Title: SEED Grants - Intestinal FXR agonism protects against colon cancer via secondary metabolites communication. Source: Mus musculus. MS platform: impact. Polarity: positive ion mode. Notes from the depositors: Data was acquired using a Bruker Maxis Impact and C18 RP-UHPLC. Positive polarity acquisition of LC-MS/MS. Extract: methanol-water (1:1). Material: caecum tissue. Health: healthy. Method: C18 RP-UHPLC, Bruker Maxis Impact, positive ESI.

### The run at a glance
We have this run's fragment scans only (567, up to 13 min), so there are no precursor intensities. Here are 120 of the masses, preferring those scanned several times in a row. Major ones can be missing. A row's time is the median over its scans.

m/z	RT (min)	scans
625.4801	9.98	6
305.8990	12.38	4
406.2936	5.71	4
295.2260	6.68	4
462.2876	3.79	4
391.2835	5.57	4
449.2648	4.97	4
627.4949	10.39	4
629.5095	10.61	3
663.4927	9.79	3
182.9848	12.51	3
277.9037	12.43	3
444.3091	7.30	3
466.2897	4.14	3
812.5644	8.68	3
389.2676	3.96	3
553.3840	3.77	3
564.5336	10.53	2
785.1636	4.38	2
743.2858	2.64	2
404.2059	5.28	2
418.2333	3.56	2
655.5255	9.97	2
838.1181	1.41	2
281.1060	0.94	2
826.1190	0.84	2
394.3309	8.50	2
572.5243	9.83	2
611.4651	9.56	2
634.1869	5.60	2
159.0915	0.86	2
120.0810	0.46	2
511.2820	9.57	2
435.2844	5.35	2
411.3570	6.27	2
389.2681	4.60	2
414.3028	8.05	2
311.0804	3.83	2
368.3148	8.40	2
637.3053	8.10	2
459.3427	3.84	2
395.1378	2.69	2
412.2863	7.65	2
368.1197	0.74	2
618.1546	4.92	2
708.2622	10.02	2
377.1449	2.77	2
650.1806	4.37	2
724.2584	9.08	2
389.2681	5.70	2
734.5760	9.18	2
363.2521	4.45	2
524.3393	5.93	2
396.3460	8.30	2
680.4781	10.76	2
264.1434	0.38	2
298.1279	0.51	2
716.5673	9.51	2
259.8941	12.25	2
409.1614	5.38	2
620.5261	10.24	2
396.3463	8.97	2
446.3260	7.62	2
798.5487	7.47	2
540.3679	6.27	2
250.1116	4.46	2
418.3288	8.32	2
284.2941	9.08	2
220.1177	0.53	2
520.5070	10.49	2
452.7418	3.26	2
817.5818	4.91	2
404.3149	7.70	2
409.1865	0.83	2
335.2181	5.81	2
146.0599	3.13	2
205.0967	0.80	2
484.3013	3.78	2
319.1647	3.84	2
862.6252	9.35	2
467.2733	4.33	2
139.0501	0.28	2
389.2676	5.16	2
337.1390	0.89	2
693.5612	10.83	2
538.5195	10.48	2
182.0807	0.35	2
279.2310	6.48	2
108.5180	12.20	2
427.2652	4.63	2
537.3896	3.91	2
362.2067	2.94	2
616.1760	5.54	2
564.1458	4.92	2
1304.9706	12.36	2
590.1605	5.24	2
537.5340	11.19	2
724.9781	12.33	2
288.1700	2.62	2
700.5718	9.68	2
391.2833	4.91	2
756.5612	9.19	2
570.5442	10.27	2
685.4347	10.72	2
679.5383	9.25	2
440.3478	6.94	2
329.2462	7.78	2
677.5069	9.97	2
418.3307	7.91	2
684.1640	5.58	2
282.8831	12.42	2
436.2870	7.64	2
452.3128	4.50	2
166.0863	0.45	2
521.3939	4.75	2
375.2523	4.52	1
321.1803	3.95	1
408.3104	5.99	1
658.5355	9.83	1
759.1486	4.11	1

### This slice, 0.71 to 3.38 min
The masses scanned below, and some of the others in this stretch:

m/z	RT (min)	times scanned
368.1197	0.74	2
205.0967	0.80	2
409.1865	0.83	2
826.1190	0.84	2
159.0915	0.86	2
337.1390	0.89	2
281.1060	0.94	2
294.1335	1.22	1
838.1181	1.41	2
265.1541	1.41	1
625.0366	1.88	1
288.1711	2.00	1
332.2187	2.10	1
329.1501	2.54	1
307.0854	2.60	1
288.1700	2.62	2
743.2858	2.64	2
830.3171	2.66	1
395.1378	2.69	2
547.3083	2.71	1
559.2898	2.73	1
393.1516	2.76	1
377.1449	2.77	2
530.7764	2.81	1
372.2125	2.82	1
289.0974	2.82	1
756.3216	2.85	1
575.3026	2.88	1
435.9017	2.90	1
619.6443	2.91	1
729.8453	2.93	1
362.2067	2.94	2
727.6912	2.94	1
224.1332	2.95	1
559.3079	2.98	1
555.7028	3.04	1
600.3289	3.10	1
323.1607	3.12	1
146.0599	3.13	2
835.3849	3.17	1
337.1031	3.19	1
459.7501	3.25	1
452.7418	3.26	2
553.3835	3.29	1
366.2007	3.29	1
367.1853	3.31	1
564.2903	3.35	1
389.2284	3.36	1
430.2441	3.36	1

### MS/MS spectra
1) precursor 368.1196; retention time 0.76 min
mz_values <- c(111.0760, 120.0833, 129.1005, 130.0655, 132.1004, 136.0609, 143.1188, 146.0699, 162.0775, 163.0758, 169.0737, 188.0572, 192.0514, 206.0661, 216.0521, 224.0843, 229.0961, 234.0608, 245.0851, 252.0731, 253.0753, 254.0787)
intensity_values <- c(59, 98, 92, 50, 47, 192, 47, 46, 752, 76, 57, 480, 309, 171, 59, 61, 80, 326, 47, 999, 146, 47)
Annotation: Ion C14H18N5O7+, likely [M+H]+ of C14H17N5O7; structure open. Class: Purine nucleosides.
Candidates for C14H17N5O7 [M+H]+, with the chance of each:
  O=C(O)CC(Nc1ncnc2c1ncn2C1CC(O)C(CO)O1)C(=O)O (in silico): 22%
  none of these: 78%
Peaks:
  252.0731 C9H10N5O4+
  229.0961 C13H13N2O2+
  216.0521 C9H6N5O2+
  192.0514 C7H6N5O2+
  188.0572 C8H6N5O+
  163.0758 C10H11O2+
  162.0775 C7H8N5+
  130.0655 C9H8N+

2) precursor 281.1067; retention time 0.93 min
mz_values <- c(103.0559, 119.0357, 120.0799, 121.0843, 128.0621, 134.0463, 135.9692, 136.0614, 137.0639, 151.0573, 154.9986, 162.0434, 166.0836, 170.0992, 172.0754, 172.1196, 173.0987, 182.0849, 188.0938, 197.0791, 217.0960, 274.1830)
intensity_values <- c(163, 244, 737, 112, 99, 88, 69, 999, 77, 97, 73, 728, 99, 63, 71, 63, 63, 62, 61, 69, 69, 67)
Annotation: Small ions: 120.0799 C8H10N+. No confident formula. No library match.

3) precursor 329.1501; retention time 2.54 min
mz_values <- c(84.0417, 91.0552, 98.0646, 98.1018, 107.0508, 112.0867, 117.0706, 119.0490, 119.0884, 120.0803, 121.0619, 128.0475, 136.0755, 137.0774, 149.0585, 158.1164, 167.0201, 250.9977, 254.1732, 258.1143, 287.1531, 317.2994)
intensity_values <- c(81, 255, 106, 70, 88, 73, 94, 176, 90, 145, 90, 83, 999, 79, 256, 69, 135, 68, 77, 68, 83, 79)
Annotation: [M+H]+ of C18H20N2O4; a weak lead is Tyr-Phe, NC(Cc1ccc(O)cc1)C(=O)NC(Cc1ccccc1)C(=O)O or something close to it.
Candidates for C18H20N2O4 [M+H]+, with the chance of each:
  Tyr-Phe, NC(Cc1ccc(O)cc1)C(=O)NC(Cc1ccccc1)C(=O)O: 24%
  none of these: 76%
Peaks:
  167.0201 C7H5NO4+•
  158.1164 C8H16NO2+
  149.0585 C9H9O2+
  136.0755 C8H10NO+
  120.0803 C8H10N+
  119.0490 C8H7O+
  117.0706 C9H9+

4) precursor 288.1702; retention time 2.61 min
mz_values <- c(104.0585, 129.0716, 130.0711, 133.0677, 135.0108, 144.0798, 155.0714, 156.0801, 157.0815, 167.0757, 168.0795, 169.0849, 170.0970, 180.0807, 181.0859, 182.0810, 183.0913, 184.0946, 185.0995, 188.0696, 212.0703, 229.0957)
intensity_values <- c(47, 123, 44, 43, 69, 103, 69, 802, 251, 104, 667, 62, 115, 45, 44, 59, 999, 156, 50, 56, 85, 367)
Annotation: Ion C16H22N3O2+, likely [M+H]+ of C16H21N3O2; structure open. This scan alone may not settle the call.
Peaks:
  229.0957 C13H13N2O2+
  188.0696 C11H10NO2+
  183.0913 C12H11N2+
  180.0807 C13H10N+
  170.0970 C12H12N+
  156.0801 C11H10N+
  144.0798 C10H10N+

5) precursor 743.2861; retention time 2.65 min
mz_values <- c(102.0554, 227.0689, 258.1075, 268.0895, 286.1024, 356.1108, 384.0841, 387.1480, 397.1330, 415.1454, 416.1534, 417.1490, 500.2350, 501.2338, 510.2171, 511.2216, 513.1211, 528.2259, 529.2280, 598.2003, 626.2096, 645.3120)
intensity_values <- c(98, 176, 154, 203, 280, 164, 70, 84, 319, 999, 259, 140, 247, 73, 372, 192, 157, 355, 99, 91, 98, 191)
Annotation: Mass differences fit H3PO4 to 645.3120. Small ions: 102.0554 C4H8NO2+. No confident formula. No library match.

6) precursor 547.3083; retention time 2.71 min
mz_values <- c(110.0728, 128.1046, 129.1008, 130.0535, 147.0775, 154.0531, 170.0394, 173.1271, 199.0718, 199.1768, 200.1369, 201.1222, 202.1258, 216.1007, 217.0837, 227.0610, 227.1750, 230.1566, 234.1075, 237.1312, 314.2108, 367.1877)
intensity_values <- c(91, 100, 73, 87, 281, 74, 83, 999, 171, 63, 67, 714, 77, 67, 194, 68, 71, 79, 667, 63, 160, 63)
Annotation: Ion C23H43N6O9+, likely [M+H]+ of C23H42N6O9; structure open.
Peaks:
  314.2108 C20H28NO2+
  234.1075 C8H16N3O5+
  227.1750 C12H23N2O2+
  217.0837 C9H9N6O+
  216.1007 C13H14NO2+
  201.1222 C9H17N2O3+

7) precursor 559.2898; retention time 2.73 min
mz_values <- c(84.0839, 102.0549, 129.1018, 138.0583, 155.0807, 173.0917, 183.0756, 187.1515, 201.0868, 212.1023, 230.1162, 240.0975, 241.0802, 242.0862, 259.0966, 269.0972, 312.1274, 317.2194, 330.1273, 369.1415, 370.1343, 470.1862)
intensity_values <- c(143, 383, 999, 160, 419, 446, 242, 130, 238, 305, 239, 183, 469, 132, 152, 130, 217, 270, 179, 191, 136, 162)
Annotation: Small ions: 173.0917 C7H13N2O3+, 102.0549 C4H8NO2+. No confident formula. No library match.

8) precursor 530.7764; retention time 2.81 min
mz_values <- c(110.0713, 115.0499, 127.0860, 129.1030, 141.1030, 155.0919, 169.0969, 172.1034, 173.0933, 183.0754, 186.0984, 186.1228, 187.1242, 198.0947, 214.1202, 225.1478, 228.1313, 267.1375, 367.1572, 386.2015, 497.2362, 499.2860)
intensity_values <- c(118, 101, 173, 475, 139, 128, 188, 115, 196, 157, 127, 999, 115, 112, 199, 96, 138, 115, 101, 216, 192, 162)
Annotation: Small ions: 169.0969 C8H13N2O2+, 155.0919 C6H11N4O+, 115.0499 C4H7N2O2+. No confident formula. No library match.

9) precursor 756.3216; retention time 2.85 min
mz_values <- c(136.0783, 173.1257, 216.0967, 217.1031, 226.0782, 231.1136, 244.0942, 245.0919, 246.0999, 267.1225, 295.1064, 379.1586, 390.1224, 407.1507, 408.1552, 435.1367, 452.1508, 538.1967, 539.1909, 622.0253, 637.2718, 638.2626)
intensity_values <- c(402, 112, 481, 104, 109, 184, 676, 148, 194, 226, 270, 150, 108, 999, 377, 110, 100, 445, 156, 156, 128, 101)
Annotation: Ion formula probably C32H50N7O12S+.
Peaks:
  244.0942 C10H10N7O+
  216.0967 C8H14N3O4+
  136.0783 C5H14NOS+

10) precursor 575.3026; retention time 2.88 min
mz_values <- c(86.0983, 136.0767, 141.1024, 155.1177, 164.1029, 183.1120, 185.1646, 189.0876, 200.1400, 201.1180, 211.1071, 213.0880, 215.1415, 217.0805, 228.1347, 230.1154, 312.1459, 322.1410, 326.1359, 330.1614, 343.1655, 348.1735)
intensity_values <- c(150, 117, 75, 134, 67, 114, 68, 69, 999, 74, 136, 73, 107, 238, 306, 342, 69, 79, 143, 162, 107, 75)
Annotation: Small ions: 155.1177 C8H15N2O+, 141.1024 C7H13N2O+. No confident formula. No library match.

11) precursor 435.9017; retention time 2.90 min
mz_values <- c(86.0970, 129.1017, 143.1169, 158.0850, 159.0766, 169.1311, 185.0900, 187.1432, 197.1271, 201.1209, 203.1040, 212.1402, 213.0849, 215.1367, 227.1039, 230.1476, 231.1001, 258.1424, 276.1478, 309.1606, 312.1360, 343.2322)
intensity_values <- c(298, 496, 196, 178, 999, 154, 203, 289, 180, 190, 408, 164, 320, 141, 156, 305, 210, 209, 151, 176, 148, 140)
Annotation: Small ions: 86.0970 C5H12N+. No confident formula. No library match.

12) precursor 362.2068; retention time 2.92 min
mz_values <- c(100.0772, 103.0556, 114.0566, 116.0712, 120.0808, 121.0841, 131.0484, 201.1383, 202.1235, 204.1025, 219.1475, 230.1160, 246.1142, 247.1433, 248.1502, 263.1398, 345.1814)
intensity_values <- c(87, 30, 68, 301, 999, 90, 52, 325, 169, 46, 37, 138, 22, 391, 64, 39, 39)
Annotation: [M+H]+ of C19H27N3O4; a weak lead is Val-Phe-Pro, CC(C)C(N)C(=O)NC(Cc1ccccc1)C(=O)N1CCCC1C(=O)O or something close to it.
Candidates for C19H27N3O4 [M+H]+, with the chance of each:
  Val-Phe-Pro, CC(C)C(N)C(=O)NC(Cc1ccccc1)C(=O)N1CCCC1C(=O)O: 7%
  Phe-Val-Pro, CC(C)C(NC(=O)C(N)Cc1ccccc1)C(=O)N1CCCC1C(=O)O: 5%
  none of these: 88%
Peaks:
  247.1433 C14H19N2O2+
  204.1025 C12H14NO2+
  201.1383 C13H17N2+
  131.0484 C9H7O+
  120.0808 C8H10N+
  116.0712 C5H10NO2+

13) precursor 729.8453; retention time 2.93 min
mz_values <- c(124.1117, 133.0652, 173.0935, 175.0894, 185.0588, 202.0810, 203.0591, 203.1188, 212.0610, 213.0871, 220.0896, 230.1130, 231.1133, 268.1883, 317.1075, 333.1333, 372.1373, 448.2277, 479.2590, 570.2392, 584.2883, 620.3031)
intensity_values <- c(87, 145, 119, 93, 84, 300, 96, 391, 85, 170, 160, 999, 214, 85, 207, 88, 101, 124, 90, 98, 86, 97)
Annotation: Small ions: 124.1117 C8H14N+. No confident formula. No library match.

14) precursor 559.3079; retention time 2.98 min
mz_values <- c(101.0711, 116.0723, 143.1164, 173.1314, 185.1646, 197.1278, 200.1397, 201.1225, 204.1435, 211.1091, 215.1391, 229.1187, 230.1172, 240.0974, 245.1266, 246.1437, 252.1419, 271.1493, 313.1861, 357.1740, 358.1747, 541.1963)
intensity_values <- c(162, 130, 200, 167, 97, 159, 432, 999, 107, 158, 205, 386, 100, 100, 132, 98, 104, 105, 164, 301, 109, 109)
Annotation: Small ions: 173.1314 C13H17+, 101.0711 C4H9N2O+. Candidate ion formulas, none certain: C24H43N6O9+, score 0.08. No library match.

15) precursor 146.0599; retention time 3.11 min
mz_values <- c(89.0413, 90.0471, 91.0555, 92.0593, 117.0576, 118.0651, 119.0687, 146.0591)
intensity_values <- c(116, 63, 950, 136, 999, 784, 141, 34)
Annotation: Composition C9H8NO+; not identified further. This scan alone may not settle the call.
Peaks:
  146.0591 C9H8NO+ (precursor)
  118.0651 C8H8N+
  117.0576 C8H7N+•

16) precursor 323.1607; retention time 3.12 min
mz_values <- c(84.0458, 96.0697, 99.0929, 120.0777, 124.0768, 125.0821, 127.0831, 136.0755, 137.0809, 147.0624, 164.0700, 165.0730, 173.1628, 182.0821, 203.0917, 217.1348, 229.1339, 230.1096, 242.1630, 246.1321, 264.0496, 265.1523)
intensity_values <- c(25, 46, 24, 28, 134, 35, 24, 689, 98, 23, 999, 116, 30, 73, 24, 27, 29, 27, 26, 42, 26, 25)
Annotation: Composition C16H23N2O5+; not identified further.
Peaks:
  246.1321 C11H20NO5+
  164.0700 C9H10NO2+
  136.0755 C8H10NO+

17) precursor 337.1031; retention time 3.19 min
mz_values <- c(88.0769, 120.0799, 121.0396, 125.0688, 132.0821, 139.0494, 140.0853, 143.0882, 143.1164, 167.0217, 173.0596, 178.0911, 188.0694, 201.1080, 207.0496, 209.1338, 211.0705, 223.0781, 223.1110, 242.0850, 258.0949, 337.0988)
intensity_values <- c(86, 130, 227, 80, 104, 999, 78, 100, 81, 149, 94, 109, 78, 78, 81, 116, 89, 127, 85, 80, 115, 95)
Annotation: Small ions: 139.0494 C6H7N2O2+, 120.0799 C8H10N+. No confident formula. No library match.

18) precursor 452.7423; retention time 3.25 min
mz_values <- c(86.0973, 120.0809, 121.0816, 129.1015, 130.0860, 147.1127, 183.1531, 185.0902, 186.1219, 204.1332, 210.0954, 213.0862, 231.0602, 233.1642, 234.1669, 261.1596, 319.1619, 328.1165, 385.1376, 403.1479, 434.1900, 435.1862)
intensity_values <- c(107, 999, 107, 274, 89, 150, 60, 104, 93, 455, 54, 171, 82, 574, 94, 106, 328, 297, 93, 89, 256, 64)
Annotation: Small ions: 147.1127 C6H15N2O2+, 130.0860 C6H12NO2+, 120.0809 C8H10N+. No confident formula. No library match.

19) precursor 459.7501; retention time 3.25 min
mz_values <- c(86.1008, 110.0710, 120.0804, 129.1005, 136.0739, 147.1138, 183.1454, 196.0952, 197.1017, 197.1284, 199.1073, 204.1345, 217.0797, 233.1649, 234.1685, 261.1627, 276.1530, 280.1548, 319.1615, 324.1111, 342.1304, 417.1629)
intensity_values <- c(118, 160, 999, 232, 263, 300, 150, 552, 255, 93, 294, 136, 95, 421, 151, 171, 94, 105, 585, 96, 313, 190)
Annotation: Small ions: 120.0804 C8H10N+, 110.0710 C5H8N3+. No confident formula. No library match.

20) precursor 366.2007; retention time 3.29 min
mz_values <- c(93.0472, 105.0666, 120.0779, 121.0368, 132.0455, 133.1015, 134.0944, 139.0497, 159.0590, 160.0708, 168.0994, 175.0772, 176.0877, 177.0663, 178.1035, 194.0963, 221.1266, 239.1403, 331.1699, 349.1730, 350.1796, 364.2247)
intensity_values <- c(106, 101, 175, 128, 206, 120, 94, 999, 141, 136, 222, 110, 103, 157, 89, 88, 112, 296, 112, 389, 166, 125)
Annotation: Ion formula probably C18H28N3O5+. This scan alone may not settle the call.
Candidates for C18H27N3O5 [M+H]+, with the chance of each:
  Ser-Leu-Phe, CC(C)CC(NC(=O)C(N)CO)C(=O)NC(Cc1ccccc1)C(=O)O: 10%
  Leu-Ser-Phe, CC(C)CC(N)C(=O)NC(CO)C(=O)NC(Cc1ccccc1)C(=O)O: 7%
  Phe-Leu-Ser, CC(C)CC(NC(=O)C(N)Cc1ccccc1)C(=O)NC(CO)C(=O)O: 3%
  Ser-Ile-Phe, CCC(C)C(NC(=O)C(N)CO)C(=O)NC(Cc1ccccc1)C(=O)O: 3%
  none of these: 77%
Peaks:
  239.1403 C15H17N3+•
  194.0963 C14H12N+
  177.0663 C9H9N2O2+
  160.0708 C5H10N3O3+
  139.0497 C6H7N2O2+
  133.1015 C10H13+
  105.0666 C3H9N2O2+

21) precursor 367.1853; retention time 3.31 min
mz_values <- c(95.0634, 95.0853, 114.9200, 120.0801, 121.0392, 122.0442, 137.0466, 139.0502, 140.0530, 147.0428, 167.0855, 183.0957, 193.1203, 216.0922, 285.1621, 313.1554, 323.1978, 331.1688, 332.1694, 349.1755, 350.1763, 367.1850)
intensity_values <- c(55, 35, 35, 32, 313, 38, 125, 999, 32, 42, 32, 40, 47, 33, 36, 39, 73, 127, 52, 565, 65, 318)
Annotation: Level 4: C18H26N2O6 | [M+H]+.
Peaks:
  367.1850 C18H27N2O6+ (precursor)
  349.1755 C18H25N2O5+
  147.0428 C9H7O2+
  139.0502 C6H7N2O2+
  137.0466 C7H7NO2+•
  121.0392 C6H5N2O+

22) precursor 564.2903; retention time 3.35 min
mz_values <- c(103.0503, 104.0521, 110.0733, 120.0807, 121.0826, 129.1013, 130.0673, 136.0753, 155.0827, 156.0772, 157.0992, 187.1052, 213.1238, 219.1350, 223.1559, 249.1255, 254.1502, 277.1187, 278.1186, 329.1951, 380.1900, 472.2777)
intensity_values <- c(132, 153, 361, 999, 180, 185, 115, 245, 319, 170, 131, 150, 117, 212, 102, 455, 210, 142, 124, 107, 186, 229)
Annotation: Small ions: 136.0753 C8H10NO+, 120.0807 C8H10N+, 103.0503 C3H7N2O2+. No confident formula. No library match.

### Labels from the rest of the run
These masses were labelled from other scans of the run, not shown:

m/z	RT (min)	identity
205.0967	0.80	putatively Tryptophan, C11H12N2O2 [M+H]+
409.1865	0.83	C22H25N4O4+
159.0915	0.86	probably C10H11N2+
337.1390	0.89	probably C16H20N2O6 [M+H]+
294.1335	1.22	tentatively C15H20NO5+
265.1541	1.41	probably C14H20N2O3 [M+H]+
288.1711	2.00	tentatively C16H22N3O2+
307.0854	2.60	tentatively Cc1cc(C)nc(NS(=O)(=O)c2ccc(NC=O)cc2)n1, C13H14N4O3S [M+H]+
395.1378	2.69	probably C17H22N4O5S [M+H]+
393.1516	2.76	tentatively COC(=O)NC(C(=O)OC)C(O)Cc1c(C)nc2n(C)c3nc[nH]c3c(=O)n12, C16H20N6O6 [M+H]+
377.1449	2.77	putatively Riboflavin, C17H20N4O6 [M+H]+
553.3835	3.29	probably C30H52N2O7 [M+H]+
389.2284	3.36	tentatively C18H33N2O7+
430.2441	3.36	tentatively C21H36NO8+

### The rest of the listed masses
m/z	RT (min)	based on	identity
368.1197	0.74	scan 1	probably C14H17N5O7 [M+H]+
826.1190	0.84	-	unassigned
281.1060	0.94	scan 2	unassigned
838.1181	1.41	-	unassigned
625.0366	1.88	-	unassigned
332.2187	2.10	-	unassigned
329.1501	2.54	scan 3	tentatively Tyr-Phe or an isomer, C18H20N2O4 [M+H]+
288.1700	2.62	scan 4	probably C16H21N3O2 [M+H]+
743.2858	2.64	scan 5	unassigned
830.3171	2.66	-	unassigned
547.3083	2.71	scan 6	probably C23H42N6O9 [M+H]+
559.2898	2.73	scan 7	unassigned
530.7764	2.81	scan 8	unassigned
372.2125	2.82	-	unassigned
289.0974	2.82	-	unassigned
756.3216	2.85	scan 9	tentatively C32H50N7O12S+
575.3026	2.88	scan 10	unassigned
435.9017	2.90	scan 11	unassigned
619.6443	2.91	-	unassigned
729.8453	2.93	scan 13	unassigned
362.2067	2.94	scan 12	tentatively Val-Phe-Pro or an isomer, C19H27N3O4 [M+H]+
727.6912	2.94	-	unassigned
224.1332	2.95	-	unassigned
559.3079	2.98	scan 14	unassigned
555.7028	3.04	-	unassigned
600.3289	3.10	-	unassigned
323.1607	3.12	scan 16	C16H23N2O5+
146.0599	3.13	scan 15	probably C9H8NO+
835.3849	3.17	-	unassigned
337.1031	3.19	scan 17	unassigned
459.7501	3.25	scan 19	unassigned
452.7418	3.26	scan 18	unassigned
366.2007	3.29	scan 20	tentatively C18H28N3O5+
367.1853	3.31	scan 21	probably C18H26N2O6 [M+H]+
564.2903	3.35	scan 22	unassigned